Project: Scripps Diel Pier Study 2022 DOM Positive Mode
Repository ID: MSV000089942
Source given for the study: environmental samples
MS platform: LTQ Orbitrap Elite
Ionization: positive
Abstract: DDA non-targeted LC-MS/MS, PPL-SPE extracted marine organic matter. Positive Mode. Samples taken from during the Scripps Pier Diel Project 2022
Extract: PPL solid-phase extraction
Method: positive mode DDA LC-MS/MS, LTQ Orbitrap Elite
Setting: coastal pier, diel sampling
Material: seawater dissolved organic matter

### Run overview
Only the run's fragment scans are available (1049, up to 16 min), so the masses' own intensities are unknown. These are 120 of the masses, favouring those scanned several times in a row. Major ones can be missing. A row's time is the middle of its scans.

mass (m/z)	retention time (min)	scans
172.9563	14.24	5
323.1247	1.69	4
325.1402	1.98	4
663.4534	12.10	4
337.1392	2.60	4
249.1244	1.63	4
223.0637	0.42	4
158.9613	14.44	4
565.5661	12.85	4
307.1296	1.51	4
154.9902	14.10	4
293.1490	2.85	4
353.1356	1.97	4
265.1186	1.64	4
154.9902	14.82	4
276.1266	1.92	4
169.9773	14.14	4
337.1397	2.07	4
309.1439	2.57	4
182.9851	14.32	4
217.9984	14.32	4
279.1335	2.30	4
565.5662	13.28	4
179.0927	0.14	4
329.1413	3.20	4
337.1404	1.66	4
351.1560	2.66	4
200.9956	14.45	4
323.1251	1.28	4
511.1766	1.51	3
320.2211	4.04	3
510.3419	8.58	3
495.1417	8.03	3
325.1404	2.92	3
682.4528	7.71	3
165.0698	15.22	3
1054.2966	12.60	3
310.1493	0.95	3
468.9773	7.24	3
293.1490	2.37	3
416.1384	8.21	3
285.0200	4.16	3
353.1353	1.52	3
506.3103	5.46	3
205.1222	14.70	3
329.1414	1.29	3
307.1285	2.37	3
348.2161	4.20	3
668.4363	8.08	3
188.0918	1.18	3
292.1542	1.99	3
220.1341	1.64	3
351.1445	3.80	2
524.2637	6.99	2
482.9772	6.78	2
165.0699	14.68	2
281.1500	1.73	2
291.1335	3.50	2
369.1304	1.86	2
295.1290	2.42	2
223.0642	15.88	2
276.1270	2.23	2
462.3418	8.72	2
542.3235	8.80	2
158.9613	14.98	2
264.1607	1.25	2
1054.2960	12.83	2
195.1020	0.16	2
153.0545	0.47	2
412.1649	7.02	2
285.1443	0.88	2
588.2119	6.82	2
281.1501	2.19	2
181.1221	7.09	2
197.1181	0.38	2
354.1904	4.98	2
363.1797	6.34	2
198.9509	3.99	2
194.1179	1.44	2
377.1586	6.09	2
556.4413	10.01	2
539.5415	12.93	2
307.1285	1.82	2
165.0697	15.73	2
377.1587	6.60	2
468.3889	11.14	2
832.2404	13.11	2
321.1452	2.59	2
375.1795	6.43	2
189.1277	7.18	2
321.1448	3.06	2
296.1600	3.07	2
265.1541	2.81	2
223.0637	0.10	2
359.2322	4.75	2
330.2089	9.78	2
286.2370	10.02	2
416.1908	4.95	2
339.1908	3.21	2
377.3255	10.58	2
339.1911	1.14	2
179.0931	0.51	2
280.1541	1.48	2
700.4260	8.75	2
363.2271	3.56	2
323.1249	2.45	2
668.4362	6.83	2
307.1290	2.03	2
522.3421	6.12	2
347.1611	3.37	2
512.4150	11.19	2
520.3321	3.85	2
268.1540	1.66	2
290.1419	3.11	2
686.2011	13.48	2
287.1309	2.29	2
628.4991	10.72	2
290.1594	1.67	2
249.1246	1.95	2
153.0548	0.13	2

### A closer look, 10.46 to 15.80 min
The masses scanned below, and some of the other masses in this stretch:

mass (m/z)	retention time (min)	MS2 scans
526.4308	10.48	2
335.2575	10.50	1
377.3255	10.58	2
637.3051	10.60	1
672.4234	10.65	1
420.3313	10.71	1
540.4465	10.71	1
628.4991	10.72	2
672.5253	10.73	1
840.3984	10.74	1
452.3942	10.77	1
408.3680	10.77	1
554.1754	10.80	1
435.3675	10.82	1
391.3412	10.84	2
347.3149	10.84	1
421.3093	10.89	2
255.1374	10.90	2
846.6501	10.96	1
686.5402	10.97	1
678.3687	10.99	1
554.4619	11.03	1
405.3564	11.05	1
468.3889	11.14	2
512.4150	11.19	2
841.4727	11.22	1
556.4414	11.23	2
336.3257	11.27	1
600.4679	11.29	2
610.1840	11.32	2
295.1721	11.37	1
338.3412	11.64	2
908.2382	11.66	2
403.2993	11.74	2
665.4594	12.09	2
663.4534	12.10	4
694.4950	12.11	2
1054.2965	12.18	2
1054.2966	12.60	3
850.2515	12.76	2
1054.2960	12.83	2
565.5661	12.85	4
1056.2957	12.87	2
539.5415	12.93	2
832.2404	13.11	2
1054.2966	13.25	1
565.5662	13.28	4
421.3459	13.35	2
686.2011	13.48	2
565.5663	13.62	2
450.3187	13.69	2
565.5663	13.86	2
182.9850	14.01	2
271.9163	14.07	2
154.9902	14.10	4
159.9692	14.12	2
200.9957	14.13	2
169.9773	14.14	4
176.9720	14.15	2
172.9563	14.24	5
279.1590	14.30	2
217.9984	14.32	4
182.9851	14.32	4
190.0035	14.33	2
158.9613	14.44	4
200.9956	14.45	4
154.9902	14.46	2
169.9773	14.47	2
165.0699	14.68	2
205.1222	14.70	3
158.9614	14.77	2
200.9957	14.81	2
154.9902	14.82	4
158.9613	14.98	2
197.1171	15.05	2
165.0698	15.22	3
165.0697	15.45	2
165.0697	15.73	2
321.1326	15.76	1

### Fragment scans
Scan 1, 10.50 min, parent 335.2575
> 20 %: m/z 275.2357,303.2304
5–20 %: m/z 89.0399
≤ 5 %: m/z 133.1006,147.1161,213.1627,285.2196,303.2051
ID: Ion C21H35O3+, likely [M+H]+ of C21H34O3; structure open. (p = 0.87).
Fragment ions: m/z 303.2304 C20H31O2+; m/z 275.2357 C19H31O+

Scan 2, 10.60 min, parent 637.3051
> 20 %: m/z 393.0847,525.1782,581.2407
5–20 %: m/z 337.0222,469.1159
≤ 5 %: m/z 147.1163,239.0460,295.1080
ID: [M+H]+ of C33H50O8P2; best candidate, uncertain: CC(C)(C)c1ccc(OP2(=O)OCC3(CO2)COP(=O)(Oc2ccc(C(C)(C)C)cc2C(C)(C)C)OC3)c(C(C)(C)C)c1. A better scan would help confirm this. (p = 0.60).
Fragment ions: m/z 581.2407 C29H43O8P2+; m/z 525.1782 C25H35O8P2+; m/z 469.1159 C21H27O8P2+; m/z 393.0847 C15H23O8P2+; m/z 337.0222 C11H15O8P2+; m/z 147.1163 C11H15+
Ranked candidates for C33H50O8P2 [M+H]+: CC(C)(C)c1ccc(OP2(=O)OCC3(CO2)COP(=O)(Oc2ccc(C(C)(C)C)cc2C(C)(C)C)OC3)c(C(C)(C)C)c1 60%; something else 40%

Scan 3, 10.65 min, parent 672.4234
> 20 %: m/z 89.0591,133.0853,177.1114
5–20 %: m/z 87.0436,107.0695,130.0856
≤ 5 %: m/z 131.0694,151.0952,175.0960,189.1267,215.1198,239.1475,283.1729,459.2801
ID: Low-mass fragments fit 133.0853 C6H13O3+, 130.0856 C6H12NO2+, 107.0695 C4H11O3+, 89.0591 C4H9O2+, 87.0436 C4H7O2+. Often a marker: 133.0853 (polyethylene glycol unit), 89.0591 (polyethylene glycol unit); isomers are possible. No formula scored well. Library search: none.

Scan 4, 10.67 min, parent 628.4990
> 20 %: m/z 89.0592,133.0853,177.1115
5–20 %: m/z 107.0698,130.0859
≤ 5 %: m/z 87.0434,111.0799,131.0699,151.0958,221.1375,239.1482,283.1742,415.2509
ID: Ion C32H70NO10+, likely [M+NH4]+ of C32H66O10; structure open. (p = 0.81). Likely class: Organooxygen compounds.
Fragment ions: m/z 177.1115 C8H17O4+; m/z 133.0853 C6H13O3+; m/z 107.0698 C4H11O3+; m/z 89.0592 C4H9O2+; m/z 87.0434 C4H7O2+
Ranked candidates for C32H66O10 [M+NH4]+: CCCCCCCCCCCCCCOCCOCCOCCOCCOCCOCCOCCOCCOCCO 46%; something else 54%

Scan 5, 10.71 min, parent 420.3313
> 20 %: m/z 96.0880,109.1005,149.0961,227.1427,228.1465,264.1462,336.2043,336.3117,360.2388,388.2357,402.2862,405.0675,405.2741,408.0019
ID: The ion is C22H46NO6+. A better scan would help confirm this.

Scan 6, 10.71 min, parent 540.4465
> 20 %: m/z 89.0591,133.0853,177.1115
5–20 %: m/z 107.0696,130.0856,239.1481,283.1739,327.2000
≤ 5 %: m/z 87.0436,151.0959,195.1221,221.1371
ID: Tentatively CCCCCCCCCCCCCCOCCOCCOCCOCCOCCOCCOCCO or a related isomer (C28H58O8, [M+NH4]+). (p = 0.59). Likely class: Organooxygen compounds.
Fragment ions: m/z 327.2000 C14H31O8+; m/z 283.1739 C12H27O7+; m/z 239.1481 C10H23O6+; m/z 107.0696 C4H11O3+

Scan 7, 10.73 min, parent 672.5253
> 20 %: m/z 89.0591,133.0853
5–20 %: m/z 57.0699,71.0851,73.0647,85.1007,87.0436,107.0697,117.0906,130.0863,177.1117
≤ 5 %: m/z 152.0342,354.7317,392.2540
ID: Tentatively CCCCCCCCCCCCCCOCCOCCOCCOCCOCCOCCOCCOCCOCCOCCO or a related isomer (C34H70O11, [M+NH4]+). (p = 0.58). Likely class: Organooxygen compounds.
Fragment ions: m/z 177.1117 C8H17O4+; m/z 152.0342 C7H6NO3+; m/z 133.0853 C6H13O3+; m/z 117.0906 C6H13O2+; m/z 107.0697 C4H11O3+; m/z 89.0591 C4H9O2+; m/z 87.0436 C4H7O2+; m/z 85.1007 C6H13+; m/z 73.0647 C4H9O+; m/z 71.0851 C5H11+; m/z 57.0699 C4H9+

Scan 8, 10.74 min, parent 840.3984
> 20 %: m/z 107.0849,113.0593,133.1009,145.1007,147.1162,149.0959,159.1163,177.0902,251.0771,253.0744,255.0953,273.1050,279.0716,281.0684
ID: Low-mass fragments fit 159.1163 C12H15+, 149.0959 C10H13O+, 147.1162 C11H15+, 145.1007 C11H13+, 133.1009 C10H13+, 113.0593 C6H9O2+, 107.0849 C8H11+. No formula scored well. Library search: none.

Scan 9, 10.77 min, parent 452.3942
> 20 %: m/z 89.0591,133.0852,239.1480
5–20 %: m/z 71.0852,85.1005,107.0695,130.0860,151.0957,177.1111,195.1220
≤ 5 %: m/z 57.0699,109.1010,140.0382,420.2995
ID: Tentatively CCCCCCCCCCCCCCOCCOCCOCCOCCOCCO or a related isomer (C24H50O6, [M+NH4]+). (p = 0.64). Likely class: Organooxygen compounds.
Fragment ions: m/z 239.1480 C10H23O6+; m/z 195.1220 C8H19O5+; m/z 151.0957 C6H15O4+; m/z 107.0695 C4H11O3+; m/z 85.1005 C6H13+; m/z 71.0852 C5H11+

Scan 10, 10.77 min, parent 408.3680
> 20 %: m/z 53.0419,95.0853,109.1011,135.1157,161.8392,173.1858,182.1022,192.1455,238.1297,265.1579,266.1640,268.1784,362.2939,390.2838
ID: Best ion formula, uncertain: C22H50NO5+. A better scan would help confirm this.

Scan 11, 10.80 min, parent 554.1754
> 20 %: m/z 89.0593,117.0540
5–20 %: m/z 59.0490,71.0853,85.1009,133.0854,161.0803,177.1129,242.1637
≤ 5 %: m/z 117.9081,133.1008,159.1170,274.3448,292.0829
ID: Low-mass fragments fit 161.0803 C7H13O4+, 133.0854 C6H13O3+, 117.0540 C5H9O3+, 89.0593 C4H9O2+, 85.1009 C6H13+, 71.0853 C5H11+, 59.0490 C3H7O+. Often a marker: 133.0854 (polyethylene glycol unit), 89.0593 (polyethylene glycol unit); isomers are possible. No formula scored well. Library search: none.

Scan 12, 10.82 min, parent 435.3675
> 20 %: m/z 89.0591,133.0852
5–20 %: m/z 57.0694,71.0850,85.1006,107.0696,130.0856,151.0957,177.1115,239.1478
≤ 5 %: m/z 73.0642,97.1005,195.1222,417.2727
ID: Elutes with scan 9, and the two masses fit one molecule, C24H50O6, as [M+NH4]+ there and [M+H]+ here. Tentatively CCCCCCCCCCCCCCOCCOCCOCCOCCOCCO or a related isomer (C24H50O6, [M+H]+). (p = 0.53). Likely class: Organooxygen compounds.
Fragment ions: m/z 239.1478 C10H23O6+; m/z 195.1222 C8H19O5+; m/z 151.0957 C6H15O4+; m/z 107.0696 C4H11O3+; m/z 97.1005 C7H13+; m/z 85.1006 C6H13+; m/z 71.0850 C5H11+; m/z 57.0694 C4H9+

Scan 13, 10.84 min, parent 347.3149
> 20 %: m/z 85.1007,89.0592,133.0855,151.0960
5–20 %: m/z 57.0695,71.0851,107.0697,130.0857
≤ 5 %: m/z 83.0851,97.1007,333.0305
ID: Likely 2-[2-(2-tetradecoxyethoxy)ethoxy]ethanol, CCCCCCCCCCCCCCOCCOCCOCCO or a close isomer (C20H42O4, [M+H]+). (p = 0.71). Likely class: Organooxygen compounds.
Fragment ions: m/z 151.0960 C6H15O4+; m/z 107.0697 C4H11O3+; m/z 85.1007 C6H13+; m/z 71.0851 C5H11+; m/z 57.0695 C4H9+

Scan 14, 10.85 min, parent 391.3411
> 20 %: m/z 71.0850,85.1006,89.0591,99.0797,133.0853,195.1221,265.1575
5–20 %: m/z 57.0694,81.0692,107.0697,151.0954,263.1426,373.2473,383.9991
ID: Tentatively 2-[2-[2-(2-tetradecoxyethoxy)ethoxy]ethoxy]ethanol, CCCCCCCCCCCCCCOCCOCCOCCOCCO or a related isomer (C22H46O5, [M+H]+). (p = 0.50).
Fragment ions: m/z 195.1221 C8H19O5+; m/z 151.0954 C6H15O4+; m/z 107.0697 C4H11O3+; m/z 99.0797 C6H11O+; m/z 85.1006 C6H13+; m/z 81.0692 C6H9+; m/z 71.0850 C5H11+; m/z 57.0694 C4H9+
Ranked candidates for C22H46O5 [M+H]+: 2-[2-[2-(2-tetradecoxyethoxy)ethoxy]ethoxy]ethanol, CCCCCCCCCCCCCCOCCOCCOCCOCCO 29%; something else 71%

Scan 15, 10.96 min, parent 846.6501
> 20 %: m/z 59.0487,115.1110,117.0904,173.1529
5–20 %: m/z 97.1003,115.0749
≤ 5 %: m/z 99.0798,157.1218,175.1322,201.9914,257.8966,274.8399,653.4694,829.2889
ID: Ion C43H92NO14+, likely [M+NH4]+ of C43H88O14; structure open. (p = 0.81). Likely class: Organooxygen compounds.
Fragment ions: m/z 175.1322 C9H19O3+; m/z 173.1529 C10H21O2+; m/z 117.0904 C6H13O2+; m/z 115.1110 C7H15O+; m/z 115.0749 C6H11O2+; m/z 97.1003 C7H13+; m/z 59.0487 C3H7O+
Ranked candidates for C43H88O14 [M+NH4]+: CCCCOCC(C)OCC(C)OCC(C)OCC(C)OCC(C)OCC(C)OCC(C)OCC(C)OCC(C)OCC(C)OCC(C)OCC(C)OCC(C)O (in silico) 17%; CCCCOC(C)COC(C)COC(C)COC(C)COC(C)COC(C)COC(C)COC(C)COC(C)COC(C)COC(C)COC(C)COC(C)CO 9%; something else 74%

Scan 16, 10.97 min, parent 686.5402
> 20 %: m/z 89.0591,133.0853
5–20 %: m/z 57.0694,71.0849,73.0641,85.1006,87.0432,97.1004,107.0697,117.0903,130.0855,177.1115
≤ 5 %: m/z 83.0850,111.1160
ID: Tentatively CCCCCCCCCCCCCCCOCCOCCOCCOCCOCCOCCOCCOCCOCCOCCO or a related isomer (C35H72O11, [M+NH4]+). (p = 0.52). Likely class: Organooxygen compounds.
Fragment ions: m/z 177.1115 C8H17O4+; m/z 133.0853 C6H13O3+; m/z 117.0903 C6H13O2+; m/z 111.1160 C8H15+; m/z 107.0697 C4H11O3+; m/z 97.1004 C7H13+; m/z 89.0591 C4H9O2+; m/z 87.0432 C4H7O2+; m/z 85.1006 C6H13+; m/z 83.0850 C6H11+; m/z 73.0641 C4H9O+; m/z 71.0849 C5H11+; m/z 57.0694 C4H9+
Ranked candidates for C35H72O11 [M+NH4]+: CCCCCCCCCCCCCCCOCCOCCOCCOCCOCCOCCOCCOCCOCCOCCO 40%; something else 60%

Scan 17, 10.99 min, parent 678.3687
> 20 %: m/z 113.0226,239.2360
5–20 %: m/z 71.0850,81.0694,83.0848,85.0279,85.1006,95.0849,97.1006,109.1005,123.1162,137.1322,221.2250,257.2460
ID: Best ion formula, uncertain: C32H56NO14+. (p = 0.51).
Fragment ions: m/z 257.2460 C16H33O2+; m/z 239.2360 C16H31O+; m/z 221.2250 C16H29+; m/z 137.1322 C10H17+; m/z 123.1162 C9H15+; m/z 113.0226 C5H5O3+; m/z 109.1005 C8H13+; m/z 97.1006 C7H13+; m/z 95.0849 C7H11+; m/z 85.1006 C6H13+; m/z 85.0279 C4H5O2+; m/z 83.0848 C6H11+; m/z 81.0694 C6H9+; m/z 71.0850 C5H11+

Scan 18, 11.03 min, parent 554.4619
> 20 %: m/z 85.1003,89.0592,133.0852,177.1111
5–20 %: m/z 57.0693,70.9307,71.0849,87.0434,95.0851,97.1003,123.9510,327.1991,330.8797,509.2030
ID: Tentatively CCCCCCCCCCCCCCCOCCOCCOCCOCCOCCOCCOCCO or a related isomer (C29H60O8, [M+NH4]+). (p = 0.62). Likely class: Organooxygen compounds.
Fragment ions: m/z 327.1991 C14H31O8+; m/z 97.1003 C7H13+; m/z 95.0851 C7H11+; m/z 87.0434 C4H7O2+; m/z 85.1003 C6H13+; m/z 71.0849 C5H11+; m/z 57.0693 C4H9+

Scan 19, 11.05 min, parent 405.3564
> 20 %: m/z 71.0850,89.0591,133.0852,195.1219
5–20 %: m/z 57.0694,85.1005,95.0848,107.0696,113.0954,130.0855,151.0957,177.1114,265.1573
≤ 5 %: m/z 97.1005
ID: Tentatively 2-[2-[2-(2-pentadecoxyethoxy)ethoxy]ethoxy]ethanol, CCCCCCCCCCCCCCCOCCOCCOCCOCCO or a related isomer (C23H48O5, [M+H]+). (p = 0.68).
Fragment ions: m/z 195.1219 C8H19O5+; m/z 151.0957 C6H15O4+; m/z 113.0954 C7H13O+; m/z 107.0696 C4H11O3+; m/z 95.0848 C7H11+; m/z 85.1005 C6H13+; m/z 71.0850 C5H11+; m/z 57.0694 C4H9+

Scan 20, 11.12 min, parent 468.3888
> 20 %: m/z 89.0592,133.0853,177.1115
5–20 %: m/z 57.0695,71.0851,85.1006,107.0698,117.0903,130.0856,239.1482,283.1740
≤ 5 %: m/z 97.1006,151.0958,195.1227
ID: Ion C24H54NO7+, likely [M+NH4]+ of C24H50O7; structure open. (p = 0.81). Likely class: Organooxygen compounds.
Fragment ions: m/z 283.1740 C12H27O7+; m/z 239.1482 C10H23O6+; m/z 195.1227 C8H19O5+; m/z 151.0958 C6H15O4+; m/z 117.0903 C6H13O2+; m/z 107.0698 C4H11O3+; m/z 85.1006 C6H13+; m/z 71.0851 C5H11+; m/z 57.0695 C4H9+
Ranked candidates for C24H50O7 [M+NH4]+: Hexaethylene glycol monododecyl ether, CCCCCCCCCCCCOCCOCCOCCOCCOCCOCCO 33%; CCCCCCCCCCC(C)OCCOCCOCCOCCOCCOCCO (in silico) 5%; something else 62%

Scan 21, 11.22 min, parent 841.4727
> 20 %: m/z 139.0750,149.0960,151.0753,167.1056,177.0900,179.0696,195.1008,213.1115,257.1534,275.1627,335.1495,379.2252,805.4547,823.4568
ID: Best ion formula, uncertain: C47H69O13+. This ion alone may not settle the call. (p = 0.58).
Fragment ions: m/z 823.4568 C47H67O12+; m/z 379.2252 C25H31O3+; m/z 275.1627 C17H23O3+; m/z 257.1534 C17H21O2+; m/z 213.1115 C11H17O4+; m/z 195.1008 C11H15O3+; m/z 179.0696 C10H11O3+; m/z 177.0900 C11H13O2+; m/z 167.1056 C10H15O2+; m/z 151.0753 C9H11O2+; m/z 149.0960 C10H13O+; m/z 139.0750 C8H11O2+

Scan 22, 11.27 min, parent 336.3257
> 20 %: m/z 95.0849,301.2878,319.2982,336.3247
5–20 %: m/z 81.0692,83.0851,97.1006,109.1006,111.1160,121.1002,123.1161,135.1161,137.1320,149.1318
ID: Tentatively the lipid FA 22:2 amide (C22H41NO, [M+H]+). (p = 0.76).
Fragment ions: m/z 336.3247 precursor; m/z 319.2982 C22H39O+; m/z 301.2878 C22H37+; m/z 149.1318 C11H17+; m/z 137.1320 C10H17+; m/z 135.1161 C10H15+; m/z 123.1161 C9H15+; m/z 121.1002 C9H13+; m/z 111.1160 C8H15+; m/z 109.1006 C8H13+; m/z 97.1006 C7H13+; m/z 95.0849 C7H11+; m/z 83.0851 C6H11+; m/z 81.0692 C6H9+

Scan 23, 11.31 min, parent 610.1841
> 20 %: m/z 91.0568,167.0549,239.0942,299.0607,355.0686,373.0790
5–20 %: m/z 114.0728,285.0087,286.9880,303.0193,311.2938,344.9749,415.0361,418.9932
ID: Reads as siloxane background ion. (p = 0.95)

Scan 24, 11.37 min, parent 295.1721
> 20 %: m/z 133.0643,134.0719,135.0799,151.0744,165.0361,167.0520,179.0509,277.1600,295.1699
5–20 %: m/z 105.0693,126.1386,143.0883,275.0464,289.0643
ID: Best ion formula, uncertain: C17H27O2S+. (p = 0.79).
Fragment ions: m/z 295.1699 precursor; m/z 277.1600 C17H25OS+; m/z 179.0509 C10H11OS+; m/z 167.0520 C9H11OS+; m/z 165.0361 C9H9OS+; m/z 151.0744 C9H11O2+; m/z 143.0883 C8H15S+; m/z 135.0799 C9H11O+; m/z 134.0719 C9H10O+•; m/z 133.0643 C9H9O+; m/z 105.0693 C8H9+

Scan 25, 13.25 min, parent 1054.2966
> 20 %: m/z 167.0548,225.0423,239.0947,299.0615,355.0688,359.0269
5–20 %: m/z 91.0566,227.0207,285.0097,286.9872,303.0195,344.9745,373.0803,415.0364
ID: Reads as siloxane background ion. (p = 0.95)

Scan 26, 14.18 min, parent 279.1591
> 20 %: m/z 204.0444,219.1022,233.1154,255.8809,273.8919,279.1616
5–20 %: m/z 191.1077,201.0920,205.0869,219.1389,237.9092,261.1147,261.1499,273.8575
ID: The ion is C16H23O4+. A better scan would help confirm this.

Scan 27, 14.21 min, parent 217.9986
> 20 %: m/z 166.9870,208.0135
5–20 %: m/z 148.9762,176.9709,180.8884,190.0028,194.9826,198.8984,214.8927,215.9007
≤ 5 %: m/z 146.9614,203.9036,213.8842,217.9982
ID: Reads as inorganic or metal-containing ion. (p = 0.80)

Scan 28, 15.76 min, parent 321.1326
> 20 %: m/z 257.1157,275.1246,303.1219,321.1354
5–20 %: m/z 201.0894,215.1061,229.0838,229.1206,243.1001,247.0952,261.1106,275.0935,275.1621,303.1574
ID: Mass differences fit H2O to 303.1219, C2H4O2 to 261.1106, CH2O2 + H2O to 257.1157. No formula scored well. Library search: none.

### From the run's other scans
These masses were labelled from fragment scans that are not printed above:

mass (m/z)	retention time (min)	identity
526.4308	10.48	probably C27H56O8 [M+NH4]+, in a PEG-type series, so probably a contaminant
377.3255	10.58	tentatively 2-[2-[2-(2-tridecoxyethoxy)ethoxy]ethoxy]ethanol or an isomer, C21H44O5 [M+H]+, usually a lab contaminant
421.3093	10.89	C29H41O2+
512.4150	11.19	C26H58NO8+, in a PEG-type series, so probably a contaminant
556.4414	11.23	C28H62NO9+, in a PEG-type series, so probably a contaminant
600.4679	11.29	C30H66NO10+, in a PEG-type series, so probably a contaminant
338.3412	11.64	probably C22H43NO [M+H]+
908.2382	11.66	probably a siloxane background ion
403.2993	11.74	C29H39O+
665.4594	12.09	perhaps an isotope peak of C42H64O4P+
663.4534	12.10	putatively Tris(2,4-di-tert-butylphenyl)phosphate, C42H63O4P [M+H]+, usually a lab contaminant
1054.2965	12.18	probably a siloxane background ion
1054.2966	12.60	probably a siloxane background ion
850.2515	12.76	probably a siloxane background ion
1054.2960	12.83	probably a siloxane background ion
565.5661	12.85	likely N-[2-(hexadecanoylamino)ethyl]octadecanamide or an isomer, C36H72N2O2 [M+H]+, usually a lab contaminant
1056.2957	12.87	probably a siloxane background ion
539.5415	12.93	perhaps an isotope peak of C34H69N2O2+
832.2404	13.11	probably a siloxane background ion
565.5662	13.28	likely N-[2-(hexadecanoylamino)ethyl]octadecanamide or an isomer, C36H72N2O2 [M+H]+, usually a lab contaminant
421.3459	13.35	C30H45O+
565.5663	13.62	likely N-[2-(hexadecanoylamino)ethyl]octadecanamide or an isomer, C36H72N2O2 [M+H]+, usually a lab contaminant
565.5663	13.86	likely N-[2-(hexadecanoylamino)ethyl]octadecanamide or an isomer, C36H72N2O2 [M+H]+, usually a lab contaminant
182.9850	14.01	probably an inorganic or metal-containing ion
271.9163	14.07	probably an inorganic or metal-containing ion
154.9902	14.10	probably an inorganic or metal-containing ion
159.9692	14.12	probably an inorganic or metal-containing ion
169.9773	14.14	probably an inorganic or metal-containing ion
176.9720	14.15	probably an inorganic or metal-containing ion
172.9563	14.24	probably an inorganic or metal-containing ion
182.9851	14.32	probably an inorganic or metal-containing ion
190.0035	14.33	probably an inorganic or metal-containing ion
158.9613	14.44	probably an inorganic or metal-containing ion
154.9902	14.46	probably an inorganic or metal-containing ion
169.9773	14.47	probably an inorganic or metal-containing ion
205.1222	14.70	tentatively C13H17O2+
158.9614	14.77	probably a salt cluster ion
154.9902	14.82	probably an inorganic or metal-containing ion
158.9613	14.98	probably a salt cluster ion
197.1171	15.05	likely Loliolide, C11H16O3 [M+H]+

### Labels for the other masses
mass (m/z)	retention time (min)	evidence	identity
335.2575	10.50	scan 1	probably C21H34O3 [M+H]+
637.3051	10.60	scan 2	tentatively CC(C)(C)c1ccc(OP2(=O)OCC3(CO2)COP(=O)(Oc2ccc(C(C)(C)C)cc2C(C)(C)C)OC3)c(C(C)(C)C)c1, C33H50O8P2 [M+H]+, usually a lab contaminant
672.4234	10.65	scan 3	no label
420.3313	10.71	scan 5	probably C22H46NO6+
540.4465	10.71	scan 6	tentatively CCCCCCCCCCCCCCOCCOCCOCCOCCOCCOCCOCCO or an isomer, C28H58O8 [M+NH4]+, usually a lab contaminant
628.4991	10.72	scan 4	probably C32H66O10 [M+NH4]+
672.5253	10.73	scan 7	tentatively CCCCCCCCCCCCCCOCCOCCOCCOCCOCCOCCOCCOCCOCCOCCO or an isomer, C34H70O11 [M+NH4]+, usually a lab contaminant
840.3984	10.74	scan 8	no label
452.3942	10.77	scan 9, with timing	probably [M+NH4]+ of the molecule that gives 435.3675 (tentatively CCCCCCCCCCCCCCOCCOCCOCCOCCOCCO or an isomer), usually a lab contaminant
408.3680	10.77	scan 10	tentatively C22H50NO5+
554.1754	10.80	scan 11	no label
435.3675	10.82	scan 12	tentatively CCCCCCCCCCCCCCOCCOCCOCCOCCOCCO or an isomer, C24H50O6 [M+H]+, usually a lab contaminant
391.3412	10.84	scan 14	tentatively 2-[2-[2-(2-tetradecoxyethoxy)ethoxy]ethoxy]ethanol or an isomer, C22H46O5 [M+H]+, usually a lab contaminant
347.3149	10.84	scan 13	likely 2-[2-(2-tetradecoxyethoxy)ethoxy]ethanol or an isomer, C20H42O4 [M+H]+, usually a lab contaminant
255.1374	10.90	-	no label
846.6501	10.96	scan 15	probably C43H88O14 [M+NH4]+
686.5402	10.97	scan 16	tentatively CCCCCCCCCCCCCCCOCCOCCOCCOCCOCCOCCOCCOCCOCCOCCO or an isomer, C35H72O11 [M+NH4]+, usually a lab contaminant
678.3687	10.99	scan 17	tentatively C32H56NO14+
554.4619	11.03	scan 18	tentatively CCCCCCCCCCCCCCCOCCOCCOCCOCCOCCOCCOCCO or an isomer, C29H60O8 [M+NH4]+, usually a lab contaminant
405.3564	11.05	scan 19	tentatively 2-[2-[2-(2-pentadecoxyethoxy)ethoxy]ethoxy]ethanol or an isomer, C23H48O5 [M+H]+, usually a lab contaminant
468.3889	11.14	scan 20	probably C24H50O7 [M+NH4]+, in a PEG-type series, so probably a contaminant
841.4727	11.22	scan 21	tentatively C47H69O13+
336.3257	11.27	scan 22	tentatively FA 22:2 amide, C22H41NO [M+H]+, usually a lab contaminant
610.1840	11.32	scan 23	probably a siloxane background ion
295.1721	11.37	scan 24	tentatively C17H27O2S+
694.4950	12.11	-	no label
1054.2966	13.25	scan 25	probably a siloxane background ion
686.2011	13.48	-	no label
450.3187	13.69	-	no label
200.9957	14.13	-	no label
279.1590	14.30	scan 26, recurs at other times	probably C16H23O4+ (perhaps background, or a peak's tail)
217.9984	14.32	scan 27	probably an inorganic or metal-containing ion
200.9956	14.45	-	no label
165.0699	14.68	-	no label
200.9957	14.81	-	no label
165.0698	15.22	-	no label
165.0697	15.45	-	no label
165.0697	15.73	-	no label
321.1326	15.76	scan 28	no label

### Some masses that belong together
- At 10.82 min, 2 masses probably come from one molecule, tentatively CCCCCCCCCCCCCCOCCOCCOCCOCCOCCO or an isomer (C24H50O6), usually a lab contaminant: 435.3675 [M+H]+ and 452.3942 [M+NH4]+.